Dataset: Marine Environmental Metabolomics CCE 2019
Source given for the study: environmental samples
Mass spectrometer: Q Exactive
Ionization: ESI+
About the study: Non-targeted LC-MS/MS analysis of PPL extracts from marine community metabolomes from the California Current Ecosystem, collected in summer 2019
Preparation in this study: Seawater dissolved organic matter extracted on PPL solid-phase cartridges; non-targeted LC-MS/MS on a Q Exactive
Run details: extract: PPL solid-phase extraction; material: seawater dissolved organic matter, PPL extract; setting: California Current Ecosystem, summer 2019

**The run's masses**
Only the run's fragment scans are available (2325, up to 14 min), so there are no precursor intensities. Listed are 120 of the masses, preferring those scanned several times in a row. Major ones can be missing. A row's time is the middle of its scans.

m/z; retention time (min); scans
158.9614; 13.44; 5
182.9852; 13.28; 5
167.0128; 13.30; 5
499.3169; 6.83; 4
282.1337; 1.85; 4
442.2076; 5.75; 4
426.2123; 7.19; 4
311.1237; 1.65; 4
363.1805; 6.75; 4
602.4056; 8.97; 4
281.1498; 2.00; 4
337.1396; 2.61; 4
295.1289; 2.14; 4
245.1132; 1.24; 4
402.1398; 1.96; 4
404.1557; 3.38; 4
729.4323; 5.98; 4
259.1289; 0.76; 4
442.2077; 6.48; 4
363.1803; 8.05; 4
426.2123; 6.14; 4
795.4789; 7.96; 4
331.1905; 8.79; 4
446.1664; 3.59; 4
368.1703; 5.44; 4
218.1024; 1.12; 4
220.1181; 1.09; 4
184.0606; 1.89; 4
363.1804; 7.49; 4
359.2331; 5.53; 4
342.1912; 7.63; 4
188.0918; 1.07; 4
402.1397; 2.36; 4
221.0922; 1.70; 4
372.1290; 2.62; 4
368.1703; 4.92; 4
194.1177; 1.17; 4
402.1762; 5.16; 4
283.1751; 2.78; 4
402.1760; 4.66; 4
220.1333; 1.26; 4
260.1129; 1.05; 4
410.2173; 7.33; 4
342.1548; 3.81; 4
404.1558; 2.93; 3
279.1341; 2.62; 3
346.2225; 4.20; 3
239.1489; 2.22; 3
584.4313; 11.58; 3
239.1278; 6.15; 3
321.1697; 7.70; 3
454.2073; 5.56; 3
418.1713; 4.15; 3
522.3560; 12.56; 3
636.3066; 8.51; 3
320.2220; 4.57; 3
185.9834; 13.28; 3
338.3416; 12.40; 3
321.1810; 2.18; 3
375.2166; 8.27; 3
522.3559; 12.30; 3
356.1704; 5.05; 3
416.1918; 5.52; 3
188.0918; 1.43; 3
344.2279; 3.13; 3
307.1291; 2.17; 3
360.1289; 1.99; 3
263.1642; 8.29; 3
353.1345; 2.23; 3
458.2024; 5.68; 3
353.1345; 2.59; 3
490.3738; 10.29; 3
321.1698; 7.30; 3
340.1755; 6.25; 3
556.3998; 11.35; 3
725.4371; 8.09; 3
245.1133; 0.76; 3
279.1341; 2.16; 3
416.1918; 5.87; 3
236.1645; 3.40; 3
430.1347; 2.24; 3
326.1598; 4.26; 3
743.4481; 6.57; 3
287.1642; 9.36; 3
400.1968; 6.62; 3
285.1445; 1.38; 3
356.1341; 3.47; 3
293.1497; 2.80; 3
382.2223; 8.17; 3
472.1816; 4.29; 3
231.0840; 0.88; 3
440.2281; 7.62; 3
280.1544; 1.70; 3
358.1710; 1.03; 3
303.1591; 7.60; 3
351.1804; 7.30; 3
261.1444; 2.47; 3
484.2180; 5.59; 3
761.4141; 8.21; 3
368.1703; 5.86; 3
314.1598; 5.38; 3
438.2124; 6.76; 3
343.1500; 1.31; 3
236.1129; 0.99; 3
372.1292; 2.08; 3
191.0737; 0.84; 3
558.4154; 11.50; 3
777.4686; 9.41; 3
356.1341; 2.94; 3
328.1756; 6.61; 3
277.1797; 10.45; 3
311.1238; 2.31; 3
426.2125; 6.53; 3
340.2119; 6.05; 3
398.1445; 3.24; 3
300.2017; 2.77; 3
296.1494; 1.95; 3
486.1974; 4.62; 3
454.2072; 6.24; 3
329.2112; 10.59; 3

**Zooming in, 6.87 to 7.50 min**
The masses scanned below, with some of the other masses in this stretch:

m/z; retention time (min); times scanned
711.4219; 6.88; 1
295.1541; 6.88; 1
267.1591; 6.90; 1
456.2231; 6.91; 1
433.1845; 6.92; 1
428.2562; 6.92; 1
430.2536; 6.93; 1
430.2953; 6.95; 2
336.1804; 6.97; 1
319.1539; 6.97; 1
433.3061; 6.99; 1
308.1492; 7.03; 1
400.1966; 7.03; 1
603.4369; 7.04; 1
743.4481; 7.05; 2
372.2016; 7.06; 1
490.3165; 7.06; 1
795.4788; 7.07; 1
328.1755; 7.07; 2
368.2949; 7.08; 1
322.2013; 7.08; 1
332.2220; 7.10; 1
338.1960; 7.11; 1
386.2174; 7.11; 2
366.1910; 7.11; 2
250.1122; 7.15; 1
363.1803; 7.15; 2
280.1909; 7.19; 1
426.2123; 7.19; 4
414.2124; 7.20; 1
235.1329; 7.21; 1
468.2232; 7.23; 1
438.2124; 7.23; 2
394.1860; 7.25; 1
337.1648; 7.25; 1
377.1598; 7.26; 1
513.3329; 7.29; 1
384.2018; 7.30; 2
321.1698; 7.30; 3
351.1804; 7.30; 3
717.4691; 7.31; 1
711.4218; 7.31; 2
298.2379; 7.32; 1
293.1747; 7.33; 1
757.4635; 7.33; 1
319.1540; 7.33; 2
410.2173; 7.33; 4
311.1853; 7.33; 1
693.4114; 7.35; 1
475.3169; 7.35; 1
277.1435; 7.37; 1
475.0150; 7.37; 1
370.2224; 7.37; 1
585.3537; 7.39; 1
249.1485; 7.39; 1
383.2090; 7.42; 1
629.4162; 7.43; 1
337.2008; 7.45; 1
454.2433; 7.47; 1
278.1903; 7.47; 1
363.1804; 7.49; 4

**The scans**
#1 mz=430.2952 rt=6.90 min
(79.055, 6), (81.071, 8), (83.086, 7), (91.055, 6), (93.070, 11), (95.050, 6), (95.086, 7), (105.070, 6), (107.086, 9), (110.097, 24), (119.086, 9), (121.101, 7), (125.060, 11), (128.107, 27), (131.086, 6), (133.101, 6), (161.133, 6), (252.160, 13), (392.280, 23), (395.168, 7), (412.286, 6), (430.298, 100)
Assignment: Ion formula C26H40NO4+; adduct and structure open. (p = 0.98).
Peak formulas, by exact mass:
79.055 C6H7+
81.071 C6H9+
83.086 C6H11+
91.055 C7H7+
93.070 C7H9+
95.050 C6H7O+
95.086 C7H11+
105.070 C8H9+
107.086 C8H11+
110.097 C7H12N+
119.086 C9H11+
121.101 C9H13+
125.060 C7H9O2+
128.107 C7H14NO+
131.086 C10H11+
161.133 C12H17+
252.160 C14H22NO3+
412.286 C26H38NO3+
430.298 C26H40NO4+ precursor

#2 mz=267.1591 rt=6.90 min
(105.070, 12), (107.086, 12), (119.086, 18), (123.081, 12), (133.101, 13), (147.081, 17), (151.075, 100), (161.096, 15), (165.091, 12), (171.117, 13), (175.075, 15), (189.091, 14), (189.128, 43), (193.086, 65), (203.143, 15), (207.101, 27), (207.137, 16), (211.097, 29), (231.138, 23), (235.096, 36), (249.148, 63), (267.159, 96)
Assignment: Ion formula C15H23O4+; adduct and structure open. (p = 1.00).
Peak formulas, by exact mass:
105.070 C8H9+
107.086 C8H11+
119.086 C9H11+
123.081 C8H11O+
147.081 C10H11O+
151.075 C9H11O2+
161.096 C11H13O+
165.091 C10H13O2+
171.117 C13H15+
189.091 C12H13O2+
189.128 C13H17O+
193.086 C11H13O3+
203.143 C14H19O+
211.097 C11H15O4+
231.138 C15H19O2+
249.148 C15H21O3+
267.159 C15H23O4+ precursor

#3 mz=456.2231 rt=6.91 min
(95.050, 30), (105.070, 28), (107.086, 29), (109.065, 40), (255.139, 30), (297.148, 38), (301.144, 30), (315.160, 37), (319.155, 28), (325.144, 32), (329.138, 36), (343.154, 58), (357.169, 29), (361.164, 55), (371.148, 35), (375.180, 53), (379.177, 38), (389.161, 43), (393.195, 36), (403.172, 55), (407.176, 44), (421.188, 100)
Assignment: C22H34NO9+; most likely C22H30O9 as [M+NH4]+. No structure assigned. (p = 0.97).
Peak formulas, by exact mass:
95.050 C6H7O+
105.070 C8H9+
107.086 C8H11+
109.065 C7H9O+
315.160 C19H23O4+
319.155 C18H23O5+
325.144 C20H21O4+
343.154 C20H23O5+
375.180 C21H27O6+
379.177 C20H27O7+
389.161 C21H25O7+
421.188 C22H29O8+

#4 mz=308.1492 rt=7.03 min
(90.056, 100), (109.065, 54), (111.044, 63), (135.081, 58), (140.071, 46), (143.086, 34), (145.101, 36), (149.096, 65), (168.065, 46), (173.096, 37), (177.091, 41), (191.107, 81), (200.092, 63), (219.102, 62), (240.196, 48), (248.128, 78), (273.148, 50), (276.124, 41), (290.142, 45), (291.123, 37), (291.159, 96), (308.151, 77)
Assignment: C16H22NO5+; most likely C16H21NO5 as [M+H]+. No structure assigned. (p = 0.84).
Peak formulas, by exact mass:
90.056 C3H8NO2+
109.065 C7H9O+
111.044 C6H7O2+
135.081 C9H11O+
140.071 C7H10NO2+
143.086 C11H11+
149.096 C10H13O+
168.065 C8H10NO3+
173.096 C12H13O+
177.091 C11H13O2+
191.107 C12H15O2+
200.092 C9H14NO4+
219.102 C13H15O3+
248.128 C14H18NO3+
276.124 C15H18NO4+
291.123 C16H19O5+
308.151 C16H22NO5+ precursor

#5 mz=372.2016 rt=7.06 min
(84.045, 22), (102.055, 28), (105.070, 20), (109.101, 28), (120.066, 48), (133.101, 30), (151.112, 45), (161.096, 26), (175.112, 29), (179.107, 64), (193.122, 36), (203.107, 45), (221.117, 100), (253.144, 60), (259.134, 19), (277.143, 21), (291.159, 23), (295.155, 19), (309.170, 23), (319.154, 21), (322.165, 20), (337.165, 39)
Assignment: Best ion formula, uncertain: C18H30NO7+. (p = 0.79).
Peak formulas, by exact mass:
84.045 C4H6NO+
102.055 C4H8NO2+
105.070 C8H9+
109.101 C8H13+
120.066 C4H10NO3+
151.112 C10H15O+
161.096 C11H13O+
175.112 C12H15O+
179.107 C11H15O2+
193.122 C12H17O2+
203.107 C13H15O2+
221.117 C13H17O3+
253.144 C14H21O4+
259.134 C16H19O3+
277.143 C16H21O4+
291.159 C17H23O4+
295.155 C16H23O5+
309.170 C17H25O5+
319.154 C18H23O5+
322.165 C17H24NO5+
337.165 C18H25O6+

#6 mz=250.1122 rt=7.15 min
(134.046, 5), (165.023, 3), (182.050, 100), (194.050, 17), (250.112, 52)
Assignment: Tentatively N-(3-methylbut-2-enyl)-2-methylsulfanyl-7H-purin-6-amine, CSc1nc(NCC=C(C)C)c2[nH]cnc2n1 (C11H15N5S, [M+H]+). (p = 0.61).
Ranked candidates for C11H15N5S [M+H]+:
N-(3-methylbut-2-enyl)-2-methylsulfanyl-7H-purin-6-amine, CSc1nc(NCC=C(C)C)c2[nH]cnc2n1: 0.61
something else: 0.39
Peak formulas, by exact mass:
134.046 C5H4N5+
182.050 C6H8N5S+
194.050 C7H8N5S+
250.112 C11H16N5S+ precursor

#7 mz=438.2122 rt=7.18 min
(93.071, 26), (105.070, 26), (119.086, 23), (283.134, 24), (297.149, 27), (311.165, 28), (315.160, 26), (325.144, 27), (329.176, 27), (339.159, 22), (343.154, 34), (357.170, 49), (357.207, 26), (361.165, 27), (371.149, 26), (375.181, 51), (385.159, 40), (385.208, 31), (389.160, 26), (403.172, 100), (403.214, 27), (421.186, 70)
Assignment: C22H32NO8+; most likely C22H28O8 as [M+NH4]+. No structure assigned. (p = 0.97).
Peak formulas, by exact mass:
93.071 C7H9+
105.070 C8H9+
119.086 C9H11+
297.149 C19H21O3+
311.165 C20H23O3+
315.160 C19H23O4+
325.144 C20H21O4+
329.176 C20H25O4+
343.154 C20H23O5+
357.170 C21H25O5+
361.165 C20H25O6+
371.149 C21H23O6+
375.181 C21H27O6+
389.160 C21H25O7+
421.186 C22H29O8+

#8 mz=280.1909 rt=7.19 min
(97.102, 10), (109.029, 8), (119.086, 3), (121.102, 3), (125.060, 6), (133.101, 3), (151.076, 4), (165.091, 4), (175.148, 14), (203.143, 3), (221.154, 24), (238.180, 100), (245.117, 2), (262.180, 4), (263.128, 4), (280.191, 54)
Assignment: Ion formula C16H26NO3+; adduct and structure open. (p = 0.99).
Peak formulas, by exact mass:
97.102 C7H13+
109.029 C6H5O2+
125.060 C7H9O2+
151.076 C9H11O2+
175.148 C13H19+
221.154 C14H21O2+
238.180 C14H24NO2+
280.191 C16H26NO3+ precursor

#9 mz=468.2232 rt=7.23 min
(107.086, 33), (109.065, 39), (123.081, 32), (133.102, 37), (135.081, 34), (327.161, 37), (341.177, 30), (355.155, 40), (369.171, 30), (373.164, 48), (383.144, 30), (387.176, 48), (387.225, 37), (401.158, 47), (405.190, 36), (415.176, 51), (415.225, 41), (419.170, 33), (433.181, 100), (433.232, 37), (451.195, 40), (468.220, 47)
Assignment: C23H34NO9+; most likely C23H30O9 as [M+NH4]+. No structure assigned. (p = 0.95).
Peak formulas, by exact mass:
107.086 C8H11+
109.065 C7H9O+
123.081 C8H11O+
135.081 C9H11O+
327.161 C20H23O4+
341.177 C21H25O4+
355.155 C21H23O5+
369.171 C22H25O5+
415.176 C23H27O7+
419.170 C22H27O8+
468.220 C23H34NO9+ precursor

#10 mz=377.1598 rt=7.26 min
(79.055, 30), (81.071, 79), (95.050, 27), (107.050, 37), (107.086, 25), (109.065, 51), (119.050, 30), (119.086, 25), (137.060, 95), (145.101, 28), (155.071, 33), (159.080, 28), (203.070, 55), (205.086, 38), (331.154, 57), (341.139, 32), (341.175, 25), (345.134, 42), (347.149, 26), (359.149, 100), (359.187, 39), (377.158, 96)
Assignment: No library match. Formula: undetermined. Neutral losses: CH4O to 345.134, 2 H2O to 341.139, CH2O2 to 331.154. Small ions: 155.071 C8H11O3+, 119.086 C9H11+, 109.065 C7H9O+, 107.086 C8H11+, 107.050 C7H7O+, 95.050 C6H7O+, 81.071 C6H9+, 79.055 C6H7+.

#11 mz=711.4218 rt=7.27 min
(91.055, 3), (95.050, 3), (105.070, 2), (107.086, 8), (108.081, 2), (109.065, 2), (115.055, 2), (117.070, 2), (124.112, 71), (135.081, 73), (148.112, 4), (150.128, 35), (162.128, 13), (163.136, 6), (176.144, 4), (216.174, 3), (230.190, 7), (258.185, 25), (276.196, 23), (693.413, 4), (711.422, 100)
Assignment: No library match. Ranked ion formulas (unconfirmed): C40H59N2O9+, score 0.53. Top candidate: [M+H]+ of C40H58N2O9. Under C40H59N2O9+: fragments: 693.413 C40H57N2O8+, 276.196 C17H26NO2+, 258.185 C17H24NO+, 230.190 C16H24N+, 216.174 C15H22N+, 176.144 C12H18N+, 162.128 C11H16N+, 150.128 C10H16N+, 148.112 C10H14N+, 135.081 C9H11O+, 124.112 C8H14N+, 107.086 C8H11+, 91.055 C7H7+.

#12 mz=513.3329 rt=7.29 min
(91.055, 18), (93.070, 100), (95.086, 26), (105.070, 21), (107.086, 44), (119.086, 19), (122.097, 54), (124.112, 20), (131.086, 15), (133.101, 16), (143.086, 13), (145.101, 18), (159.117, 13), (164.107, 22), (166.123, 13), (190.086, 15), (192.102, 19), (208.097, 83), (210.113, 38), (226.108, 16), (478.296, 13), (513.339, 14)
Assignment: Best ion formula, uncertain: C30H45N2O5+. (p = 0.82).
Peak formulas, by exact mass:
91.055 C7H7+
93.070 C7H9+
95.086 C7H11+
105.070 C8H9+
107.086 C8H11+
119.086 C9H11+
122.097 C8H12N+
124.112 C8H14N+
131.086 C10H11+
143.086 C11H11+
159.117 C12H15+
164.107 C10H14NO+
166.123 C10H16NO+
190.086 C11H12NO2+
192.102 C11H14NO2+
208.097 C11H14NO3+
210.113 C11H16NO3+
226.108 C11H16NO4+
478.296 C30H40NO4+
513.339 C30H45N2O5+ precursor

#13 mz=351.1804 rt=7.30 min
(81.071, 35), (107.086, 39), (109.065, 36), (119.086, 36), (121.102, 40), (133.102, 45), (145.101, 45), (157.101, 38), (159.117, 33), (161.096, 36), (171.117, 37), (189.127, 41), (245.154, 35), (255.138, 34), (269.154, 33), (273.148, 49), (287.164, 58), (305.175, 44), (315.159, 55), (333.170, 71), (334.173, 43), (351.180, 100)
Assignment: C19H27O6+; most likely C19H26O6 as [M+H]+. No structure assigned. (p = 0.87).
Peak formulas, by exact mass:
81.071 C6H9+
107.086 C8H11+
109.065 C7H9O+
119.086 C9H11+
121.102 C9H13+
157.101 C12H13+
159.117 C12H15+
161.096 C11H13O+
171.117 C13H15+
189.127 C13H17O+
245.154 C16H21O2+
255.138 C17H19O2+
269.154 C18H21O2+
287.164 C18H23O3+
305.175 C18H25O4+
315.159 C19H23O4+
351.180 C19H27O6+ precursor

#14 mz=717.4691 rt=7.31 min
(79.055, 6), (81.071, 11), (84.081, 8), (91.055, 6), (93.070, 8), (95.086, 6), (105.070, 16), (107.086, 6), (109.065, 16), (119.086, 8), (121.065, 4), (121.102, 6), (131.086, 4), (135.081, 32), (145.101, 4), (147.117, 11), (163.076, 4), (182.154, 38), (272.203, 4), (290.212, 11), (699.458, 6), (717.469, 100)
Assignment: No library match. Ranked ion formulas (unconfirmed): C40H65N2O9+, score 0.74. Top candidate: [M+H]+ of C40H64N2O9. Under C40H65N2O9+: peaks explained: 699.458 C40H63N2O8+, 290.212 C18H28NO2+, 272.203 C18H26NO+, 182.154 C11H20NO+, 163.076 C10H11O2+, 147.117 C11H15+, 135.081 C9H11O+, 131.086 C10H11+, 121.102 C9H13+, 121.065 C8H9O+, 119.086 C9H11+, 109.065 C7H9O+, 107.086 C8H11+, 105.070 C8H9+, 95.086 C7H11+, 93.070 C7H9+, 91.055 C7H7+, 84.081 C5H10N+, 81.071 C6H9+, 79.055 C6H7+.

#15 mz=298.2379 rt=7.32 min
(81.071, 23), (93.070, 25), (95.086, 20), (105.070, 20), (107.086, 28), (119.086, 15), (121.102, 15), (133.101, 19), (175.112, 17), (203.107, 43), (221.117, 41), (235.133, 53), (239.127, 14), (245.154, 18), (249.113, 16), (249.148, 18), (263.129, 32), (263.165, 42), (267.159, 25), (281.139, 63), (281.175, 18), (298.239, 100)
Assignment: Best ion formula, uncertain: C17H32NO3+. Some main peaks are unassigned, so the spectrum may be mixed.

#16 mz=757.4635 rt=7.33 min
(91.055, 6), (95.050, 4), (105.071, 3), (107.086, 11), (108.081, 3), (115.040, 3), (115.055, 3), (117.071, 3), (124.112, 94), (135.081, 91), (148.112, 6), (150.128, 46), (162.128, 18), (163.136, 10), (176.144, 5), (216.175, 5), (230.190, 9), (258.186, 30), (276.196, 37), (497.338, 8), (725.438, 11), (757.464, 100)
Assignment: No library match. Ranked ion formulas (unconfirmed): C42H65N2O10+, score 0.30. Small ions: 162.128 C11H16N+, 150.128 C10H16N+, 148.112 C10H14N+, 135.081 C9H11O+, 124.112 C8H14N+, 107.086 C8H11+, 91.055 C7H7+.

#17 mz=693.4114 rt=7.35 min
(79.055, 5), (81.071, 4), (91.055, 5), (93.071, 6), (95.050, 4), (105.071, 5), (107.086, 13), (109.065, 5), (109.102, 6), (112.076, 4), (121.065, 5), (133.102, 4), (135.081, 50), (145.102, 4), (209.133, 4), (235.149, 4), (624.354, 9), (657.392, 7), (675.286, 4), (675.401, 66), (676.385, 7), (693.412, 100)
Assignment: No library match. Ranked ion formulas (unconfirmed): C40H57N2O8+, score 0.75. Top candidate: [M+H]+ of C40H56N2O8. Under C40H57N2O8+: assigned product ions: 676.385 C40H54NO8+, 675.401 C40H55N2O7+, 657.392 C40H53N2O6+, 624.354 C36H50NO8+, 235.149 C18H19+, 209.133 C16H17+, 135.081 C9H11O+, 121.065 C8H9O+, 112.076 C6H10NO+, 109.102 C8H13+, 109.065 C7H9O+, 107.086 C8H11+, 105.071 C8H9+, 95.050 C6H7O+, 93.071 C7H9+, 91.055 C7H7+, 81.071 C6H9+, 79.055 C6H7+. Neutral losses: 2 H2O to 657.392.

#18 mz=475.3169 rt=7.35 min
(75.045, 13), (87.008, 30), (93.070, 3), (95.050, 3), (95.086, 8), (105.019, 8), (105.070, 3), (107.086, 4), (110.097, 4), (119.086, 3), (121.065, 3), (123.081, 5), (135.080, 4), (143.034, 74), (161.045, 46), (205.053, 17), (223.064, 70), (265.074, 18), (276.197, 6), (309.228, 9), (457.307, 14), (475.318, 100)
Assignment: Level 4: C27H43N2O5+.
Peak formulas, by exact mass:
75.045 C3H7O2+
87.008 C3H3O3+
93.070 C7H9+
95.050 C6H7O+
95.086 C7H11+
105.019 C3H5O4+
105.070 C8H9+
107.086 C8H11+
110.097 C7H12N+
119.086 C9H11+
121.065 C8H9O+
123.081 C8H11O+
135.080 C9H11O+
143.034 C6H7O4+
161.045 C6H9O5+
223.064 C14H9NO2+•
276.197 C17H26NO2+
457.307 C27H41N2O4+
475.318 C27H43N2O5+ precursor

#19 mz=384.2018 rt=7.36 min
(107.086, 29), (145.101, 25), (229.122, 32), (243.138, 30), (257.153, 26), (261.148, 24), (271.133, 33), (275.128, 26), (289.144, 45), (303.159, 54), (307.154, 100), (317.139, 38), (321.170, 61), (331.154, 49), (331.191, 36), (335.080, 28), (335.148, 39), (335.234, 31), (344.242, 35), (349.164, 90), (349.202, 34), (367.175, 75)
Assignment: C19H30NO7+; most likely C19H26O7 as [M+NH4]+. No structure assigned.

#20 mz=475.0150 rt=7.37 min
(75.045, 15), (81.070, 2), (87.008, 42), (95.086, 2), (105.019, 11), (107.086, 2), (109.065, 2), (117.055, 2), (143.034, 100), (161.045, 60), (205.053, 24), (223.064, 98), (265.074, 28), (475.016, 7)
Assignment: Reads as metal adduct ion. (p = 0.73)

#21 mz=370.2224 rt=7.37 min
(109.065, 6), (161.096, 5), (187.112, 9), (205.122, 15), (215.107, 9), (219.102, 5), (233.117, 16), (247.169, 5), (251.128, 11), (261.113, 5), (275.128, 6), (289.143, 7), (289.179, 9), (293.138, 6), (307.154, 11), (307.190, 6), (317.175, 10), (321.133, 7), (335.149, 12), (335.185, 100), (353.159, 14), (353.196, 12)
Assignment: C19H32NO6+; most likely C19H28O6 as [M+NH4]+. No structure assigned.

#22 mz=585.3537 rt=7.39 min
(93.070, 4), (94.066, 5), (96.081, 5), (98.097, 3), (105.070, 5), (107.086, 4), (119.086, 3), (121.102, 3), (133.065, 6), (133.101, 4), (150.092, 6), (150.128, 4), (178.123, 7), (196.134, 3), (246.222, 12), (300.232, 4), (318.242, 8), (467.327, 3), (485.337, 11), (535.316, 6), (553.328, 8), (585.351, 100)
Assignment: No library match. Formula: undetermined. Small ions: 150.092 C9H12NO+, 133.065 C9H9O+, 121.102 C9H13+, 119.086 C9H11+, 107.086 C8H11+, 105.070 C8H9+, 98.097 C6H12N+, 96.081 C6H10N+, 94.066 C6H8N+, 93.070 C7H9+.

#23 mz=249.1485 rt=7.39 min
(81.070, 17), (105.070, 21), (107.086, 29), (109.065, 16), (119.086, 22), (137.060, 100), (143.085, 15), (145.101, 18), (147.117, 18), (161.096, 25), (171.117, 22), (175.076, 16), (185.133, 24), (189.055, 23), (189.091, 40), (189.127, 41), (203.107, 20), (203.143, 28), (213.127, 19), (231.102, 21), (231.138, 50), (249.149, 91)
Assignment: C15H21O3+; most likely C15H20O3 as [M+H]+. No structure assigned. (p = 0.78).
Peak formulas, by exact mass:
81.070 C6H9+
105.070 C8H9+
107.086 C8H11+
109.065 C7H9O+
119.086 C9H11+
137.060 C8H9O2+
143.085 C11H11+
147.117 C11H15+
161.096 C11H13O+
171.117 C13H15+
175.076 C11H11O2+
185.133 C14H17+
189.127 C13H17O+
203.107 C13H15O2+
203.143 C14H19O+
213.127 C15H17O+
231.138 C15H19O2+
249.149 C15H21O3+ precursor

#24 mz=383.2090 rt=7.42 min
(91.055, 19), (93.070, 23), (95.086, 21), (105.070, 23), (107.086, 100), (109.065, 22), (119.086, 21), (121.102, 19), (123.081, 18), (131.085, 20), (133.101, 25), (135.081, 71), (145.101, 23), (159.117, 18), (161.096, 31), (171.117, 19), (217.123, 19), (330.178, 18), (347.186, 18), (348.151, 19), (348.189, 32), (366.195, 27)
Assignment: C20H32ClN2O3+; most likely C20H31ClN2O3 as [M+H]+. No structure assigned. This scan alone may not settle the call. (p = 0.74).
Peak formulas, by exact mass:
91.055 C7H7+
93.070 C7H9+
95.086 C7H11+
105.070 C8H9+
107.086 C8H11+
109.065 C7H9O+
119.086 C9H11+
121.102 C9H13+
123.081 C8H11O+
131.085 C10H11+
135.081 C9H11O+
159.117 C12H15+
161.096 C11H13O+
171.117 C13H15+
217.123 C14H17O2+

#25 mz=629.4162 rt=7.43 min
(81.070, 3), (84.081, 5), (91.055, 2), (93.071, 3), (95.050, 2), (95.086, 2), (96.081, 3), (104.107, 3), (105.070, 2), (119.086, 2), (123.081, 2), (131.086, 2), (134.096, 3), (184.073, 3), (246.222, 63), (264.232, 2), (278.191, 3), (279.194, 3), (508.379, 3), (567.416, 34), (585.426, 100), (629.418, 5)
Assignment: Best ion formula, uncertain: C36H57N2O7+. (p = 0.53).
Peak formulas, by exact mass:
84.081 C5H10N+
246.222 C17H28N+
567.416 C35H55N2O4+
585.426 C35H57N2O5+
629.418 C36H57N2O7+ precursor

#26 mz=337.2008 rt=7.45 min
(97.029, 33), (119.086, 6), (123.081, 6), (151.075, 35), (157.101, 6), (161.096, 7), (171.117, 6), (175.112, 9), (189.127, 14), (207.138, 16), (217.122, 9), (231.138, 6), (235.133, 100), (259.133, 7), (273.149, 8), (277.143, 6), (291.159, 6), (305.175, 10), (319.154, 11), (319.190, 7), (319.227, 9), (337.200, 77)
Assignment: C19H29O5+; most likely C19H28O5 as [M+H]+. No structure assigned. (p = 0.82).
Peak formulas, by exact mass:
97.029 C5H5O2+
119.086 C9H11+
123.081 C8H11O+
151.075 C9H11O2+
157.101 C12H13+
161.096 C11H13O+
171.117 C13H15+
175.112 C12H15O+
189.127 C13H17O+
207.138 C13H19O2+
217.122 C14H17O2+
231.138 C15H19O2+
235.133 C14H19O3+
259.133 C16H19O3+
273.149 C17H21O3+
277.143 C16H21O4+
337.200 C19H29O5+ precursor

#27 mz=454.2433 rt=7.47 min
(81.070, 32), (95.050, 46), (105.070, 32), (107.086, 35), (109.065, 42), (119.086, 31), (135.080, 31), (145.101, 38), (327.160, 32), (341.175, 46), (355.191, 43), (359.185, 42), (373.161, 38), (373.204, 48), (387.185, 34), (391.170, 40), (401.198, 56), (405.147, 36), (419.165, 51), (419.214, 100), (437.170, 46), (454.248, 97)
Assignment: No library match. Formula: undetermined. Small ions: 135.080 C9H11O+, 119.086 C9H11+, 109.065 C7H9O+, 107.086 C8H11+, 105.070 C8H9+, 95.050 C6H7O+, 81.070 C6H9+.

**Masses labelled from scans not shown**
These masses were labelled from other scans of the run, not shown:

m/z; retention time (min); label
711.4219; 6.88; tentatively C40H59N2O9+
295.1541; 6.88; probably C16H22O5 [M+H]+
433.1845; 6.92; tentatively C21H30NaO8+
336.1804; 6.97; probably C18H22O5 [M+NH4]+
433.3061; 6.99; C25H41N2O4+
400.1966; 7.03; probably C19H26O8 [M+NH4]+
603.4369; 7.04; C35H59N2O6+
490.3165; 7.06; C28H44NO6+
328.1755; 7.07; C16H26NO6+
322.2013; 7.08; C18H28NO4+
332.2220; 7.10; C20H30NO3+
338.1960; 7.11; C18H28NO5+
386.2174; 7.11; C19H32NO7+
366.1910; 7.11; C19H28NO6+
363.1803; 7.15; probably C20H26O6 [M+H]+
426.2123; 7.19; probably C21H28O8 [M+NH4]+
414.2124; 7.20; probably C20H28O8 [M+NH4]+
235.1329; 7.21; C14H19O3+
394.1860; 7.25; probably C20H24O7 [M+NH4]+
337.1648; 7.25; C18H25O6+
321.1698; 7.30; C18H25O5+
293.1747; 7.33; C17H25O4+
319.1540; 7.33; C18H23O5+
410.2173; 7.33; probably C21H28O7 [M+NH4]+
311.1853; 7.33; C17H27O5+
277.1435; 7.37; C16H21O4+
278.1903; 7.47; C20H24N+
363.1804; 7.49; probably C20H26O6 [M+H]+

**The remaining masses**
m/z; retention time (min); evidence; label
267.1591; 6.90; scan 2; C15H23O4+
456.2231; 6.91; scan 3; probably C22H30O9 [M+NH4]+
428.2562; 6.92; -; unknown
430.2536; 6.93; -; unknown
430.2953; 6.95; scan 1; C26H40NO4+
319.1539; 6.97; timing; probably [M+H]+ of the molecule that gives 336.1804 (C18H22O5)
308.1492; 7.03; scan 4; probably C16H21NO5 [M+H]+
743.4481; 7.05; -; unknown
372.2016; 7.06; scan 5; tentatively C18H30NO7+
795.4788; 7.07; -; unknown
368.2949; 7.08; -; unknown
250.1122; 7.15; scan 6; tentatively N-(3-methylbut-2-enyl)-2-methylsulfanyl-7H-purin-6-amine, C11H15N5S [M+H]+
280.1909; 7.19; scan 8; C16H26NO3+
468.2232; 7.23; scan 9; probably C23H30O9 [M+NH4]+
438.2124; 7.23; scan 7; probably C22H28O8 [M+NH4]+
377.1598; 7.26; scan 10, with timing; probably [M+H]+ of the molecule that gives 394.1860 (C20H24O7)
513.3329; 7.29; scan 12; tentatively C30H45N2O5+
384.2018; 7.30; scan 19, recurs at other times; probably C19H26O7 [M+NH4]+ (perhaps background, or a peak's tail)
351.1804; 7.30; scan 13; probably C19H26O6 [M+H]+
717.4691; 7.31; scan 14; unknown
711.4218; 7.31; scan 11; unknown
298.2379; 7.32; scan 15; tentatively C17H32NO3+ (the spectrum may be mixed)
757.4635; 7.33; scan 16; unknown
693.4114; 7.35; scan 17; unknown
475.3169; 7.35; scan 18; C27H43N2O5+
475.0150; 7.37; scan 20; probably a metal adduct ion
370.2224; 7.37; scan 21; probably C19H28O6 [M+NH4]+
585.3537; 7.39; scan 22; unknown
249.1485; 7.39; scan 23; probably C15H20O3 [M+H]+
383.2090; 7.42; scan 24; probably C20H31ClN2O3 [M+H]+
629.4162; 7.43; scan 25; tentatively C36H57N2O7+
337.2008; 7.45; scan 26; probably C19H28O5 [M+H]+
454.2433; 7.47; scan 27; unknown

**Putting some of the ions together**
- At 6.97 min, 2 masses probably come from one molecule, C18H22O5: 336.1804 [M+NH4]+ and 319.1539 [M+H]+.
- At 7.25 min, 2 masses probably come from one molecule, C20H24O7: 394.1860 [M+NH4]+ and 377.1598 [M+H]+.